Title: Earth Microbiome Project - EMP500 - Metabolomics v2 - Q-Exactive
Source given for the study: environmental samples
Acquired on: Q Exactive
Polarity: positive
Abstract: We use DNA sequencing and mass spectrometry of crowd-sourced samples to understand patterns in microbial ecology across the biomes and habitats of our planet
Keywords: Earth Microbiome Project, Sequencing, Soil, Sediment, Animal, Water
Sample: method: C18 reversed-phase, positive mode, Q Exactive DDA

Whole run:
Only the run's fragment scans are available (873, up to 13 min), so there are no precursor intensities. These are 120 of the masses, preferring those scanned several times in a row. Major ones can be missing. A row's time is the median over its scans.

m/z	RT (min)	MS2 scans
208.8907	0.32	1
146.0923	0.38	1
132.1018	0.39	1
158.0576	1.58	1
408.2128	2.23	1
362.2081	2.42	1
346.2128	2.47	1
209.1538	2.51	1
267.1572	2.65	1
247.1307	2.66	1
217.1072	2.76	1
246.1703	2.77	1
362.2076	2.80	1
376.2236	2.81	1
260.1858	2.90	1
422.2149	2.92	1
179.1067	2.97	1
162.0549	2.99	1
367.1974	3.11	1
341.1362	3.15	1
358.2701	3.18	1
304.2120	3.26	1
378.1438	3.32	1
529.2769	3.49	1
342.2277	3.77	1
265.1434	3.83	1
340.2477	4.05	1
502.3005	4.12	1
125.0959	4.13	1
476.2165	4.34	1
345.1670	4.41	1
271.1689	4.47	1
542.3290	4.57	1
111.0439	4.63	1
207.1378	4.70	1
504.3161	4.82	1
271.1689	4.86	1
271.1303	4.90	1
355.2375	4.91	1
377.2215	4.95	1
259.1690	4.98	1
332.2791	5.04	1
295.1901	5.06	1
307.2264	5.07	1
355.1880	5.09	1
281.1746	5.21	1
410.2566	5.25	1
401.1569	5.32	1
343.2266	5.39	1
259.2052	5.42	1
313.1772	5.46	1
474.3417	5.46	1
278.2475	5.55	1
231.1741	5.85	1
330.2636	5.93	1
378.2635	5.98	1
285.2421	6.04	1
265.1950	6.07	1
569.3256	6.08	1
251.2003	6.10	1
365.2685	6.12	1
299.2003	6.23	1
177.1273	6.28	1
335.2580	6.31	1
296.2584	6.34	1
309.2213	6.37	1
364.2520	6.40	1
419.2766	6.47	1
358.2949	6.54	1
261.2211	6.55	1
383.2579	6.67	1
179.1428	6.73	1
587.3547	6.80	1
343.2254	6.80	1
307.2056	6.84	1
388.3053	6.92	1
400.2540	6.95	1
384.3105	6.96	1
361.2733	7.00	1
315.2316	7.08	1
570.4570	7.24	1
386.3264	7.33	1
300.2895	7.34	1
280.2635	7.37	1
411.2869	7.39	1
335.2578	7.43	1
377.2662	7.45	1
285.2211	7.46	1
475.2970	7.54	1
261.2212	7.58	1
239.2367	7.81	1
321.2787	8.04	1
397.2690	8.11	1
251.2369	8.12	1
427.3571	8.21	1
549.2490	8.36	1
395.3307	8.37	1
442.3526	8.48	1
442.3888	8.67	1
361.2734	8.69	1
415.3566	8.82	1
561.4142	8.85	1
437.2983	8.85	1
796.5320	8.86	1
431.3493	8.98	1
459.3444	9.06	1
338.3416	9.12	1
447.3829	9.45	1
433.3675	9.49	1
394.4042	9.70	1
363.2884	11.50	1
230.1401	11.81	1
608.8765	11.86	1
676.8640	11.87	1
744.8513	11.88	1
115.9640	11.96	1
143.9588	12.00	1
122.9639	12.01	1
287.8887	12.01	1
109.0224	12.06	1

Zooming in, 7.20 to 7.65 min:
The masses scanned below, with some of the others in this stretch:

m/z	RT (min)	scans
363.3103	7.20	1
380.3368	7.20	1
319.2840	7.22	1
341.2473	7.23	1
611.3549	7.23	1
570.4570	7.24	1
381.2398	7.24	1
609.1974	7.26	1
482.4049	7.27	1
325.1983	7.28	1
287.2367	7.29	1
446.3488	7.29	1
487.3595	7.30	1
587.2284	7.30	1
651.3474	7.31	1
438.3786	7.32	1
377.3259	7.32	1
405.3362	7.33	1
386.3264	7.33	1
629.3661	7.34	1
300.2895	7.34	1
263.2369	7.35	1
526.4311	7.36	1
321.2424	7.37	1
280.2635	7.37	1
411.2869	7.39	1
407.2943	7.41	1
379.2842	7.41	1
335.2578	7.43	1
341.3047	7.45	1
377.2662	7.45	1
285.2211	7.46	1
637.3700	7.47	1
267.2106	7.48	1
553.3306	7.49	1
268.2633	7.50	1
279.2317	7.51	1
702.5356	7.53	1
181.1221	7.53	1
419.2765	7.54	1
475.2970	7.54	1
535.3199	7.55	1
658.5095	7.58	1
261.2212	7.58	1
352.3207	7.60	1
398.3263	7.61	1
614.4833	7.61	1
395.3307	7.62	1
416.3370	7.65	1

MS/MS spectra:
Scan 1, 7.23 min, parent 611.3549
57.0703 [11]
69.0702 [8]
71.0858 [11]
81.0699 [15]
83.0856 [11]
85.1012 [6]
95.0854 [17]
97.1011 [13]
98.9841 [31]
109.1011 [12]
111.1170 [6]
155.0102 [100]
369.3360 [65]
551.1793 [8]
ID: Formula candidates: C29H56O11P+, score 0.34; C34H52NaO8+, score 0.13. Small ions: 111.1170 C8H15+, 109.1011 C8H13+, 97.1011 C7H13+, 95.0854 C7H11+, 85.1012 C6H13+, 83.0856 C6H11+, 81.0699 C6H9+, 71.0858 C5H11+, 69.0702 C5H9+, 57.0703 C4H9+.

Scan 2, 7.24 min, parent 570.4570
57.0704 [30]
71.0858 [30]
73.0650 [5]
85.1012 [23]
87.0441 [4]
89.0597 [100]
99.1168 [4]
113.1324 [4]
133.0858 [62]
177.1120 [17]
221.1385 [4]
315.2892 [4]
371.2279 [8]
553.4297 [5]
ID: Tentatively CCCCCCCCCCCCCOCCOCCOCCOCCOCCOCCOCCOCCO or a related isomer (C29H60O9, [M+NH4]+). Class: Organooxygen compounds.
Ranked candidates for C29H60O9 [M+NH4]+: CCCCCCCCCCCCCOCCOCCOCCOCCOCCOCCOCCOCCO: 41% | CC(C)CCCCCCCCCCOCCOCCOCCOCCOCCOCCOCCOCCO: 10% | none of these: 49%
Peak formulas, by exact mass: 553.4297 C29H61O9+ | 371.2279 C16H35O9+ | 177.1120 C8H17O4+ | 133.0858 C6H13O3+ | 113.1324 C8H17+ | 99.1168 C7H15+ | 89.0597 C4H9O2+ | 87.0441 C4H7O2+ | 85.1012 C6H13+ | 73.0650 C4H9O+ | 71.0858 C5H11+ | 57.0704 C4H9+

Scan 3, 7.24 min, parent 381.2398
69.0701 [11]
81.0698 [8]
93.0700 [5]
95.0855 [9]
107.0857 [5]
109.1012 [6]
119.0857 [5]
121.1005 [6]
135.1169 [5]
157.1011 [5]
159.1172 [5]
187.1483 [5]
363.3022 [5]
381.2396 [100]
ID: Tentative composition C23H34NaO3+. Another ion of the same compound would help confirm this.
Peak formulas, by exact mass: 381.2396 precursor | 187.1483 C14H19+ | 159.1172 C12H15+ | 157.1011 C12H13+ | 135.1169 C10H15+ | 121.1005 C9H13+ | 119.0857 C9H11+ | 109.1012 C8H13+ | 107.0857 C8H11+ | 95.0855 C7H11+ | 93.0700 C7H9+ | 81.0698 C6H9+ | 69.0701 C5H9+

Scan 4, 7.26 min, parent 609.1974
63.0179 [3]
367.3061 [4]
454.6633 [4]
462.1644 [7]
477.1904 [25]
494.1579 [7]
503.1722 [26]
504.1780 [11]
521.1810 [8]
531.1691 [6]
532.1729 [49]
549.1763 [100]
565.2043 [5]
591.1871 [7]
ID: Formula candidates: C33H29N4O8+, score 0.30. Losses from the precursor: C2H4O2 to 549.1763.

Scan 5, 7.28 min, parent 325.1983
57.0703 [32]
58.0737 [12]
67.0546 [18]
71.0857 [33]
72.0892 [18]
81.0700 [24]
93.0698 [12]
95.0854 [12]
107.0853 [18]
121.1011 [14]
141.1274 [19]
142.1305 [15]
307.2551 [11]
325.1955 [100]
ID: Small ions: 141.1274 C9H17O+, 121.1011 C9H13+, 107.0853 C8H11+, 95.0854 C7H11+, 93.0698 C7H9+, 81.0700 C6H9+, 71.0857 C5H11+, 67.0546 C5H7+, 57.0703 C4H9+.

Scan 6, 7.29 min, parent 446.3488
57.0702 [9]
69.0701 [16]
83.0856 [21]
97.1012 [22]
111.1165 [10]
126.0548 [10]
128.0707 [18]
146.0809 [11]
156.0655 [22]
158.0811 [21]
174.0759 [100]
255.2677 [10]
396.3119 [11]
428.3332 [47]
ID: Small ions: 174.0759 C7H12NO4+, 158.0811 C7H12NO3+, 156.0655 C7H10NO3+, 146.0809 C6H12NO3+, 128.0707 C6H10NO2+, 126.0548 C6H8NO2+, 111.1165 C8H15+, 97.1012 C7H13+, 83.0856 C6H11+, 69.0701 C5H9+, 57.0702 C4H9+.

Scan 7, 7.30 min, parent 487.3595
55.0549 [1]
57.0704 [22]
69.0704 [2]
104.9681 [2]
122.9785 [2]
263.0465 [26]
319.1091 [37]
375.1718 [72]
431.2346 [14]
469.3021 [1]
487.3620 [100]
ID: Composition C25H52NaO7+; not identified further. Another ion of the same compound would help confirm this.

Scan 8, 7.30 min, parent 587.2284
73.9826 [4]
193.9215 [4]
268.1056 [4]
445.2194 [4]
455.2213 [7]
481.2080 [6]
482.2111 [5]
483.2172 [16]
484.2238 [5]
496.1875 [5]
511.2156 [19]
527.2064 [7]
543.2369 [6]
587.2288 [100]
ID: Ion C35H31N4O5+, likely [M+H]+ of C35H30N4O5; structure open.

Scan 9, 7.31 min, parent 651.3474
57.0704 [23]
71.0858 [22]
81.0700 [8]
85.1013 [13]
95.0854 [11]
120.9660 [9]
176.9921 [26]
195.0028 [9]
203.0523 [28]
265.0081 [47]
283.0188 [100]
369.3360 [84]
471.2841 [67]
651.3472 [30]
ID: Likely the lipid LPI 20:0 (C29H57O12P, [M+Na]+).
Peak formulas, by exact mass: 651.3472 precursor | 471.2841 C23H45NaO6P+ | 369.3360 C23H45O3+ | 283.0188 C6H13NaO9P+ | 265.0081 C6H11NaO8P+ | 203.0523 C6H12NaO6+ | 195.0028 C3H9NaO6P+ | 176.9921 C3H7NaO5P+ | 95.0854 C7H11+ | 85.1013 C6H13+ | 81.0700 C6H9+ | 71.0858 C5H11+ | 57.0704 C4H9+

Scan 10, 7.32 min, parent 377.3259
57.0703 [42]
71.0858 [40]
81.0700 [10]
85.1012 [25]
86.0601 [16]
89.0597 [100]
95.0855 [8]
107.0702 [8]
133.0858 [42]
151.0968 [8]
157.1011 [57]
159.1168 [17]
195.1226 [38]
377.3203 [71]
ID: Small ions: 159.1168 C12H15+, 157.1011 C12H13+, 151.0968 C6H15O4+, 133.0858 C6H13O3+, 107.0702 C4H11O3+, 95.0855 C7H11+, 89.0597 C4H9O2+, 86.0601 C4H8NO+, 85.1012 C6H13+, 81.0700 C6H9+, 71.0858 C5H11+, 57.0703 C4H9+. Often a marker: 133.0858 (polyethylene glycol unit), 89.0597 (polyethylene glycol unit); isomers are possible.

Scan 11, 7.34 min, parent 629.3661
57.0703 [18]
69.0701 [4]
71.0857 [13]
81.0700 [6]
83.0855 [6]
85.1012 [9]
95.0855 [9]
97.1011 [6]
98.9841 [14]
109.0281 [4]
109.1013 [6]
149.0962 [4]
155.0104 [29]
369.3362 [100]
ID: Appears at about the same time as scan 9, and together they fit one molecule, C29H57O12P, as [M+Na]+ there and [M+H]+ here. Tentatively the lipid LPI 20:0 (C29H57O12P, [M+H]+).
Peak formulas, by exact mass: 369.3362 C23H45O3+ | 155.0104 C3H8O5P+ | 149.0962 C10H13O+ | 109.1013 C8H13+ | 98.9841 H4O4P+ | 97.1011 C7H13+ | 95.0855 C7H11+ | 85.1012 C6H13+ | 83.0855 C6H11+ | 81.0700 C6H9+ | 71.0857 C5H11+ | 57.0703 C4H9+

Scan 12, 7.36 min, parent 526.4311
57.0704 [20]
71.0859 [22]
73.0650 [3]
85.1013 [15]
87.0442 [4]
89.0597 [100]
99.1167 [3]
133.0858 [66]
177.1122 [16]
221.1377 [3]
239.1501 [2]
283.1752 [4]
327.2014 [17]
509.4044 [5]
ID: Tentatively CCCCCCCCCCCCCOCCOCCOCCOCCOCCOCCOCCO or a related isomer (C27H56O8, [M+NH4]+). Class: Organooxygen compounds.
Peak formulas, by exact mass: 509.4044 C27H57O8+ | 327.2014 C14H31O8+ | 85.1013 C6H13+ | 71.0859 C5H11+ | 57.0704 C4H9+

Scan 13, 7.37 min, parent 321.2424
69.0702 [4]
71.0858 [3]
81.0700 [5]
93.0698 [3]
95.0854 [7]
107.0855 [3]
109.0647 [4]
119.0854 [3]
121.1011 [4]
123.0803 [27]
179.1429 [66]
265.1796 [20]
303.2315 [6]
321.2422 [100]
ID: Tentatively the lipid FA 20:4;O (C20H32O3, [M+H]+).
Peak formulas, by exact mass: 321.2422 precursor | 303.2315 C20H31O2+ | 265.1796 C16H25O3+ | 179.1429 C12H19O+ | 123.0803 C8H11O+ | 121.1011 C9H13+ | 119.0854 C9H11+ | 109.0647 C7H9O+ | 107.0855 C8H11+ | 95.0854 C7H11+ | 93.0698 C7H9+ | 81.0700 C6H9+ | 69.0702 C5H9+

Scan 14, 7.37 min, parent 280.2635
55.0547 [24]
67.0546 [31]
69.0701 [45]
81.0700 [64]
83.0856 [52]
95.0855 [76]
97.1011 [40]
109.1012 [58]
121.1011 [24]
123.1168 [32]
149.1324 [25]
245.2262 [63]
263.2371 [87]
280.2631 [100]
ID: Tentatively the lipid FA 18:2 amide (C18H33NO, [M+H]+).
Peak formulas, by exact mass: 280.2631 precursor | 263.2371 C18H31O+ | 245.2262 C18H29+ | 149.1324 C11H17+ | 123.1168 C9H15+ | 121.1011 C9H13+ | 109.1012 C8H13+ | 97.1011 C7H13+ | 95.0855 C7H11+ | 83.0856 C6H11+ | 81.0700 C6H9+ | 69.0701 C5H9+ | 67.0546 C5H7+ | 55.0547 C4H7+

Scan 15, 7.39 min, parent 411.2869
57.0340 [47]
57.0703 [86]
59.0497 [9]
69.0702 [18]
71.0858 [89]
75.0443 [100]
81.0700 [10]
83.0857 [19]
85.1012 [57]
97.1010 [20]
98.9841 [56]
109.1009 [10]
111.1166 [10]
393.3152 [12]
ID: Likely the lipid LPA O-17:0 (C20H43O6P, [M+H]+).
Peak formulas, by exact mass: 111.1166 C8H15+ | 109.1009 C8H13+ | 98.9841 H4O4P+ | 97.1010 C7H13+ | 85.1012 C6H13+ | 83.0857 C6H11+ | 81.0700 C6H9+ | 75.0443 C3H7O2+ | 71.0858 C5H11+ | 69.0702 C5H9+ | 59.0497 C3H7O+ | 57.0703 C4H9+ | 57.0340 C3H5O+

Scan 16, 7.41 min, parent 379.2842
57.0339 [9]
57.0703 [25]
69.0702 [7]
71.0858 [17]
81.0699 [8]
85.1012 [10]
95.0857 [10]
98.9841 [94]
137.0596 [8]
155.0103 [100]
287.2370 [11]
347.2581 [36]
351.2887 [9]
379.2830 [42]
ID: Composition C23H39O4+; not identified further. A better scan would help confirm this. Some main peaks are unassigned, so the spectrum may be mixed.

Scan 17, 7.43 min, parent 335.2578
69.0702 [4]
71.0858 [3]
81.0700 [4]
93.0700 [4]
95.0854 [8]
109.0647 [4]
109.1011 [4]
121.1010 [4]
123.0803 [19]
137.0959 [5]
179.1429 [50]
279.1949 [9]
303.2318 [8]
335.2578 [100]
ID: Composition C21H35O3+; not identified further.
Peak formulas, by exact mass: 335.2578 precursor | 303.2318 C20H31O2+ | 279.1949 C17H27O3+ | 179.1429 C12H19O+ | 137.0959 C9H13O+ | 123.0803 C8H11O+ | 121.1010 C9H13+ | 109.1011 C8H13+ | 109.0647 C7H9O+ | 95.0854 C7H11+ | 93.0700 C7H9+ | 81.0700 C6H9+ | 71.0858 C5H11+ | 69.0702 C5H9+

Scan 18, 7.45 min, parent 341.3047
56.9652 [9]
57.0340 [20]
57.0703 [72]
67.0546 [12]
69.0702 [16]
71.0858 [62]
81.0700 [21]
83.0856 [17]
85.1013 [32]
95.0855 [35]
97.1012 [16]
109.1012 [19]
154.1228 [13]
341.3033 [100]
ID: Likely the lipid MG 18:0 (C21H42O4, [M+H-H2O]+).
Peak formulas, by exact mass: 341.3033 precursor | 109.1012 C8H13+ | 97.1012 C7H13+ | 95.0855 C7H11+ | 85.1013 C6H13+ | 83.0856 C6H11+ | 81.0700 C6H9+ | 71.0858 C5H11+ | 69.0702 C5H9+ | 67.0546 C5H7+ | 57.0703 C4H9+ | 57.0340 C3H5O+

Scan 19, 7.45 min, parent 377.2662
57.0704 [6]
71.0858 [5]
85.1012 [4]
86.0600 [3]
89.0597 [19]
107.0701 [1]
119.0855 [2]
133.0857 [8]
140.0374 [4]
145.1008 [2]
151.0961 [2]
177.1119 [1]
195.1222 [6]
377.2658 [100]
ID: Tentative composition C21H38NaO4+. Another ion of the same compound would help confirm this.
Peak formulas, by exact mass: 377.2658 precursor | 151.0961 C6H15O4+ | 145.1008 C11H13+ | 119.0855 C9H11+ | 107.0701 C4H11O3+ | 85.1012 C6H13+ | 71.0858 C5H11+ | 57.0704 C4H9+

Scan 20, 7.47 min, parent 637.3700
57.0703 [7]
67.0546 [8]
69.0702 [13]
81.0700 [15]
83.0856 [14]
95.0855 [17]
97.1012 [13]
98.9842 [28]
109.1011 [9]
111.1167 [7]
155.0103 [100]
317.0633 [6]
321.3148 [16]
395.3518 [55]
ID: Formula candidates: C36H54NaO8+, score 0.18. Small ions: 111.1167 C8H15+, 109.1011 C8H13+, 97.1012 C7H13+, 95.0855 C7H11+, 83.0856 C6H11+, 81.0700 C6H9+, 69.0702 C5H9+, 67.0546 C5H7+, 57.0703 C4H9+.

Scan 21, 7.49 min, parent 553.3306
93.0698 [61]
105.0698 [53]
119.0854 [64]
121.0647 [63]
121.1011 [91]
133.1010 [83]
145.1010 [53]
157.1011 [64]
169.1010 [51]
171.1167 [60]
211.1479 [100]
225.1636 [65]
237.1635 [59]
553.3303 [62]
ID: Formula candidates: C37H45O4+, score 0.77. Top candidate: [M+H]+ of C37H44O4. Assuming C37H45O4+: assigned product ions: 237.1635 C18H21+, 225.1636 C17H21+, 211.1479 C16H19+, 171.1167 C13H15+, 169.1010 C13H13+, 157.1011 C12H13+, 145.1010 C11H13+, 133.1010 C10H13+, 121.1011 C9H13+, 121.0647 C8H9O+, 119.0854 C9H11+, 105.0698 C8H9+, 93.0698 C7H9+.

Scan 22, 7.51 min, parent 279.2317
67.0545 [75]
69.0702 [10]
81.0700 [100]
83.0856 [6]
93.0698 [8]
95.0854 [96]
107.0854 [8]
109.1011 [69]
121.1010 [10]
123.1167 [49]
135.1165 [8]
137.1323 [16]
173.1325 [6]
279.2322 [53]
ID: Composition C18H31O2+; not identified further. Class: Fatty Acyls.
Peak formulas, by exact mass: 279.2322 precursor | 137.1323 C10H17+ | 135.1165 C10H15+ | 123.1167 C9H15+ | 121.1010 C9H13+ | 109.1011 C8H13+ | 107.0854 C8H11+ | 95.0854 C7H11+ | 93.0698 C7H9+ | 83.0856 C6H11+ | 81.0700 C6H9+ | 69.0702 C5H9+ | 67.0545 C5H7+

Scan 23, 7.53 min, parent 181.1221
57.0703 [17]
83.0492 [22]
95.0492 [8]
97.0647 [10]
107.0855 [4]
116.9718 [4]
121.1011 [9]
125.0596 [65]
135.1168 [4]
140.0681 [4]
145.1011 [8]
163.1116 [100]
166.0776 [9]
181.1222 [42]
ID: Composition C11H17O2+; not identified further.
Peak formulas, by exact mass: 181.1222 precursor | 163.1116 C11H15O+ | 145.1011 C11H13+ | 125.0596 C7H9O2+ | 121.1011 C9H13+ | 107.0855 C8H11+ | 97.0647 C6H9O+ | 95.0492 C6H7O+ | 83.0492 C5H7O+ | 57.0703 C4H9+

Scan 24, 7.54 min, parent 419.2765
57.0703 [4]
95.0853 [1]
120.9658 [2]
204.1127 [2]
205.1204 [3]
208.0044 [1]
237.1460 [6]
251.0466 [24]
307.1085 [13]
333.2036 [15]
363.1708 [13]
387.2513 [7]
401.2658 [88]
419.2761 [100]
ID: Ion C23H40NaO5+, likely [M+Na]+ of C23H40O5; structure open. Class: Fatty Acyls.
Ranked candidates for C23H40O5 [M+Na]+: CCCCC(O)C(C)(C)C=CC1C(O)CC(=O)C1CCCCCCC(=O)OC: 9% | CCCCC(C)CC(O)C=CC1C(O)CC(=O)C1CCCCCCC(=O)OC: 9% | CCCCC(O)(CC)CC=CC1C(O)CC(=O)C1CCCCCCC(=O)OC: 7% | none of these: 75%
Peak formulas, by exact mass: 419.2761 precursor | 401.2658 C23H38NaO4+ | 387.2513 C22H36NaO4+ | 333.2036 C18H30NaO4+ | 237.1460 C12H22NaO3+ | 57.0703 C4H9+

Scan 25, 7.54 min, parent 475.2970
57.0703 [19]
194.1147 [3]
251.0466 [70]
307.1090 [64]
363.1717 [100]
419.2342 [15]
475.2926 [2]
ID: Tentatively bis(2,4-ditert-butylphenyl) hydrogen phosphate, CC(C)(C)c1ccc(OP(=O)(O)Oc2ccc(C(C)(C)C)cc2C(C)(C)C)c(C(C)(C)C)c1 (C28H43O4P, [M+H]+). Class: Organic phosphoric acids and derivatives.
Ranked candidates for C28H43O4P [M+H]+: bis(2,4-ditert-butylphenyl) hydrogen phosphate, CC(C)(C)c1ccc(OP(=O)(O)Oc2ccc(C(C)(C)C)cc2C(C)(C)C)c(C(C)(C)C)c1: 59% | none of these: 41%
Peak formulas, by exact mass: 475.2926 precursor | 419.2342 C24H36O4P+ | 363.1717 C20H28O4P+ | 307.1090 C16H20O4P+ | 251.0466 C12H12O4P+ | 57.0703 C4H9+

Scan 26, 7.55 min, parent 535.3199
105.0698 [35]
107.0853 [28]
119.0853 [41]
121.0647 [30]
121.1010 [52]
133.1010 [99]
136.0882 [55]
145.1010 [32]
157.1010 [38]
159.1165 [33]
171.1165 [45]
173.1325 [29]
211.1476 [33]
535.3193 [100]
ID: Formula candidates: C37H43O3+, score 0.50; C29H47N2O5S+, score 0.47. Small ions: 173.1325 C13H17+, 171.1165 C13H15+, 159.1165 C12H15+, 157.1010 C12H13+, 145.1010 C11H13+, 133.1010 C10H13+, 121.1010 C9H13+, 121.0647 C8H9O+, 119.0853 C9H11+, 107.0853 C8H11+, 105.0698 C8H9+.

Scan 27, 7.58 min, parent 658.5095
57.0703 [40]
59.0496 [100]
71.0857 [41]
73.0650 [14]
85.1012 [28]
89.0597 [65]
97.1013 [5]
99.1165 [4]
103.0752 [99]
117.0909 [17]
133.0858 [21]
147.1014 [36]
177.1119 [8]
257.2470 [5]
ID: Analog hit: Polidocanol | CCCCCCCCCCCCOCCOCCOCCOCCOCCOCCOCCOCCOCCO | [M+NH4]+ | delta +58.0419 | +C3H6O. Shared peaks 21, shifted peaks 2. Ion C33H72NO11+, neutral C33H68O11. The link is tentative.
Peak formulas, by exact mass: 257.2470 C16H33O2+ | 177.1119 C8H17O4+ | 147.1014 C7H15O3+ | 133.0858 C6H13O3+ | 117.0909 C6H13O2+ | 103.0752 C5H11O2+ | 99.1165 C7H15+ | 97.1013 C7H13+ | 89.0597 C4H9O2+ | 85.1012 C6H13+ | 73.0650 C4H9O+ | 71.0857 C5H11+ | 57.0703 C4H9+

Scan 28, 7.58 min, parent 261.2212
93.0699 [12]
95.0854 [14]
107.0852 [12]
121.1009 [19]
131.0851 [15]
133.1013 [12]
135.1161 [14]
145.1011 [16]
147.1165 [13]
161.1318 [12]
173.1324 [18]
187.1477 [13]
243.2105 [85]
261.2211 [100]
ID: Tentatively the lipid FA 18:3 (C18H30O2, [M+H-H2O]+).
Peak formulas, by exact mass: 261.2211 precursor | 243.2105 C18H27+ | 187.1477 C14H19+ | 173.1324 C13H17+ | 161.1318 C12H17+ | 147.1165 C11H15+ | 145.1011 C11H13+ | 135.1161 C10H15+ | 133.1013 C10H13+ | 131.0851 C10H11+ | 121.1009 C9H13+ | 107.0852 C8H11+ | 95.0854 C7H11+ | 93.0699 C7H9+

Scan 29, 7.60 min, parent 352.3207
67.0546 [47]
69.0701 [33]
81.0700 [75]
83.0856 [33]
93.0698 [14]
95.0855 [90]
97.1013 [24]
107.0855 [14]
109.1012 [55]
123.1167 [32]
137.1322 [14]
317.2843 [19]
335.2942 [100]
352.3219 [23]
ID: Composition C22H42NO2+; not identified further.
Peak formulas, by exact mass: 352.3219 precursor | 335.2942 C22H39O2+ | 317.2843 C22H37O+ | 137.1322 C10H17+ | 123.1167 C9H15+ | 109.1012 C8H13+ | 107.0855 C8H11+ | 97.1013 C7H13+ | 95.0855 C7H11+ | 93.0698 C7H9+ | 83.0856 C6H11+ | 81.0700 C6H9+ | 69.0701 C5H9+ | 67.0546 C5H7+

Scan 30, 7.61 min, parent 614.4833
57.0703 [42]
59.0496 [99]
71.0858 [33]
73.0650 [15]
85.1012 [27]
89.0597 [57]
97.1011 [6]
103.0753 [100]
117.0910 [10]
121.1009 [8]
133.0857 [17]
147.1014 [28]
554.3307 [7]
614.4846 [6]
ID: Tentatively CCCCCCCCCCCCOCCOCCOCCOCCOCCOCCOCCOCCOCCOC or a related isomer (C31H64O10, [M+NH4]+). Class: Organooxygen compounds.
Peak formulas, by exact mass: 614.4846 precursor | 147.1014 C7H15O3+ | 133.0857 C6H13O3+ | 121.1009 C9H13+ | 117.0910 C6H13O2+ | 103.0753 C5H11O2+ | 97.1011 C7H13+ | 89.0597 C4H9O2+ | 85.1012 C6H13+ | 73.0650 C4H9O+ | 71.0858 C5H11+ | 59.0496 C3H7O+ | 57.0703 C4H9+

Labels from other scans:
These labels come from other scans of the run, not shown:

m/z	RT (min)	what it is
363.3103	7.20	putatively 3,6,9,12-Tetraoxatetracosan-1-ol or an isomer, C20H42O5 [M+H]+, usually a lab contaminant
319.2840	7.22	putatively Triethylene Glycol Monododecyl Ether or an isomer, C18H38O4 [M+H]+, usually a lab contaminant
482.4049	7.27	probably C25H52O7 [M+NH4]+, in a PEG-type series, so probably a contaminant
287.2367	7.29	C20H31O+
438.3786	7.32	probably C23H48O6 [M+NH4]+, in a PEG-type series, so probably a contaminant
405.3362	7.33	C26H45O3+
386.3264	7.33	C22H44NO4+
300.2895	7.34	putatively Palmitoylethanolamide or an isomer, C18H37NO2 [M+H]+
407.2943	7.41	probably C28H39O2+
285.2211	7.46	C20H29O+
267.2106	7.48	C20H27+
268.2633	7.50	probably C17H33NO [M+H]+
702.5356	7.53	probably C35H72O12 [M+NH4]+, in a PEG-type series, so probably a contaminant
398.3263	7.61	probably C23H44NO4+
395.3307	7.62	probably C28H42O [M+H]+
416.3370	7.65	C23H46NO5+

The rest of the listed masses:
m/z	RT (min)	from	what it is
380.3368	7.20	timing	probably [M+NH4]+ of the molecule that gives 363.3103 (putatively 3,6,9,12-Tetraoxatetracosan-1-ol or an isomer), usually a lab contaminant
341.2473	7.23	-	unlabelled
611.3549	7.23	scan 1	unlabelled
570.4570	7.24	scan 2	tentatively CCCCCCCCCCCCCOCCOCCOCCOCCOCCOCCOCCOCCO or an isomer, C29H60O9 [M+NH4]+, usually a lab contaminant
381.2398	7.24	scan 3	tentatively C23H34NaO3+
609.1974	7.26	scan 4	unlabelled
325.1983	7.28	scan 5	unlabelled
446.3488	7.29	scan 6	unlabelled
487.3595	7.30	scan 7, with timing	probably [M+Na]+ of the molecule that gives 482.4049 (C25H52O7), in a PEG-type series, so probably a contaminant
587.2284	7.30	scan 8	probably C35H30N4O5 [M+H]+
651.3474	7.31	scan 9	likely LPI 20:0, C29H57O12P [M+Na]+
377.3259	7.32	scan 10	unlabelled
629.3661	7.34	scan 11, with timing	probably [M+H]+ of the molecule that gives 651.3474 (likely LPI 20:0)
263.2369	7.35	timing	probably [M+H-NH3]+ of the molecule that gives 280.2635 (tentatively FA 18:2 amide)
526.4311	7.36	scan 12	tentatively CCCCCCCCCCCCCOCCOCCOCCOCCOCCOCCOCCO or an isomer, C27H56O8 [M+NH4]+, usually a lab contaminant
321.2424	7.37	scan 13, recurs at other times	tentatively FA 20:4;O, C20H32O3 [M+H]+ (perhaps background, or a peak's tail)
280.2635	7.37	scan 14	tentatively FA 18:2 amide, C18H33NO [M+H]+
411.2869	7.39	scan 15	likely LPA O-17:0, C20H43O6P [M+H]+
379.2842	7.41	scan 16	probably C23H39O4+ (the spectrum may be mixed)
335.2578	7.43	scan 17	C21H35O3+
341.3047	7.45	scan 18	likely MG 18:0, C21H42O4 [M+H-H2O]+
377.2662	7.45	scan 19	tentatively C21H38NaO4+
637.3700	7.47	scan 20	unlabelled
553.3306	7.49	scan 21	unlabelled
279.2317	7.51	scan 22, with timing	probably [M+H]+ of the molecule that gives 261.2212 (tentatively FA 18:3)
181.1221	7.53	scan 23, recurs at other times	C11H17O2+ (perhaps background, or a peak's tail)
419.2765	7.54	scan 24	probably C23H40O5 [M+Na]+
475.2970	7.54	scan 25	tentatively bis(2,4-ditert-butylphenyl) hydrogen phosphate, C28H43O4P [M+H]+, usually a lab contaminant
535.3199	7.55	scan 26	unlabelled
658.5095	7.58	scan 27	probably C33H68O11 [M+NH4]+, in a PEG-type series, so probably a contaminant
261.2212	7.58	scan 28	tentatively FA 18:3, C18H30O2 [M+H-H2O]+
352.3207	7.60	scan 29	C22H42NO2+
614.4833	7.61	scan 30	tentatively CCCCCCCCCCCCOCCOCCOCCOCCOCCOCCOCCOCCOCCOC or an isomer, C31H64O10 [M+NH4]+, usually a lab contaminant

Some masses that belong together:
- At 7.20 min, 2 masses probably come from one molecule, putatively 3,6,9,12-Tetraoxatetracosan-1-ol or an isomer (C20H42O5), usually a lab contaminant: 363.3103 [M+H]+ and 380.3368 [M+NH4]+.
- At 7.27 min, 2 masses probably come from one molecule, C25H52O7, in a PEG-type series, so probably a contaminant: 482.4049 [M+NH4]+ and 487.3595 [M+Na]+.
- At 7.31 min, 2 masses probably come from one molecule, likely LPI 20:0 (C29H57O12P): 651.3474 [M+Na]+ and 629.3661 [M+H]+.
- At 7.37 min, 2 masses probably come from one molecule, tentatively FA 18:2 amide (C18H33NO): 280.2635 [M+H]+ and 263.2369 [M+H-NH3]+.
- At 7.58 min, 2 masses probably come from one molecule, tentatively FA 18:3 (C18H30O2): 261.2212 [M+H-H2O]+ and 279.2317 [M+H]+.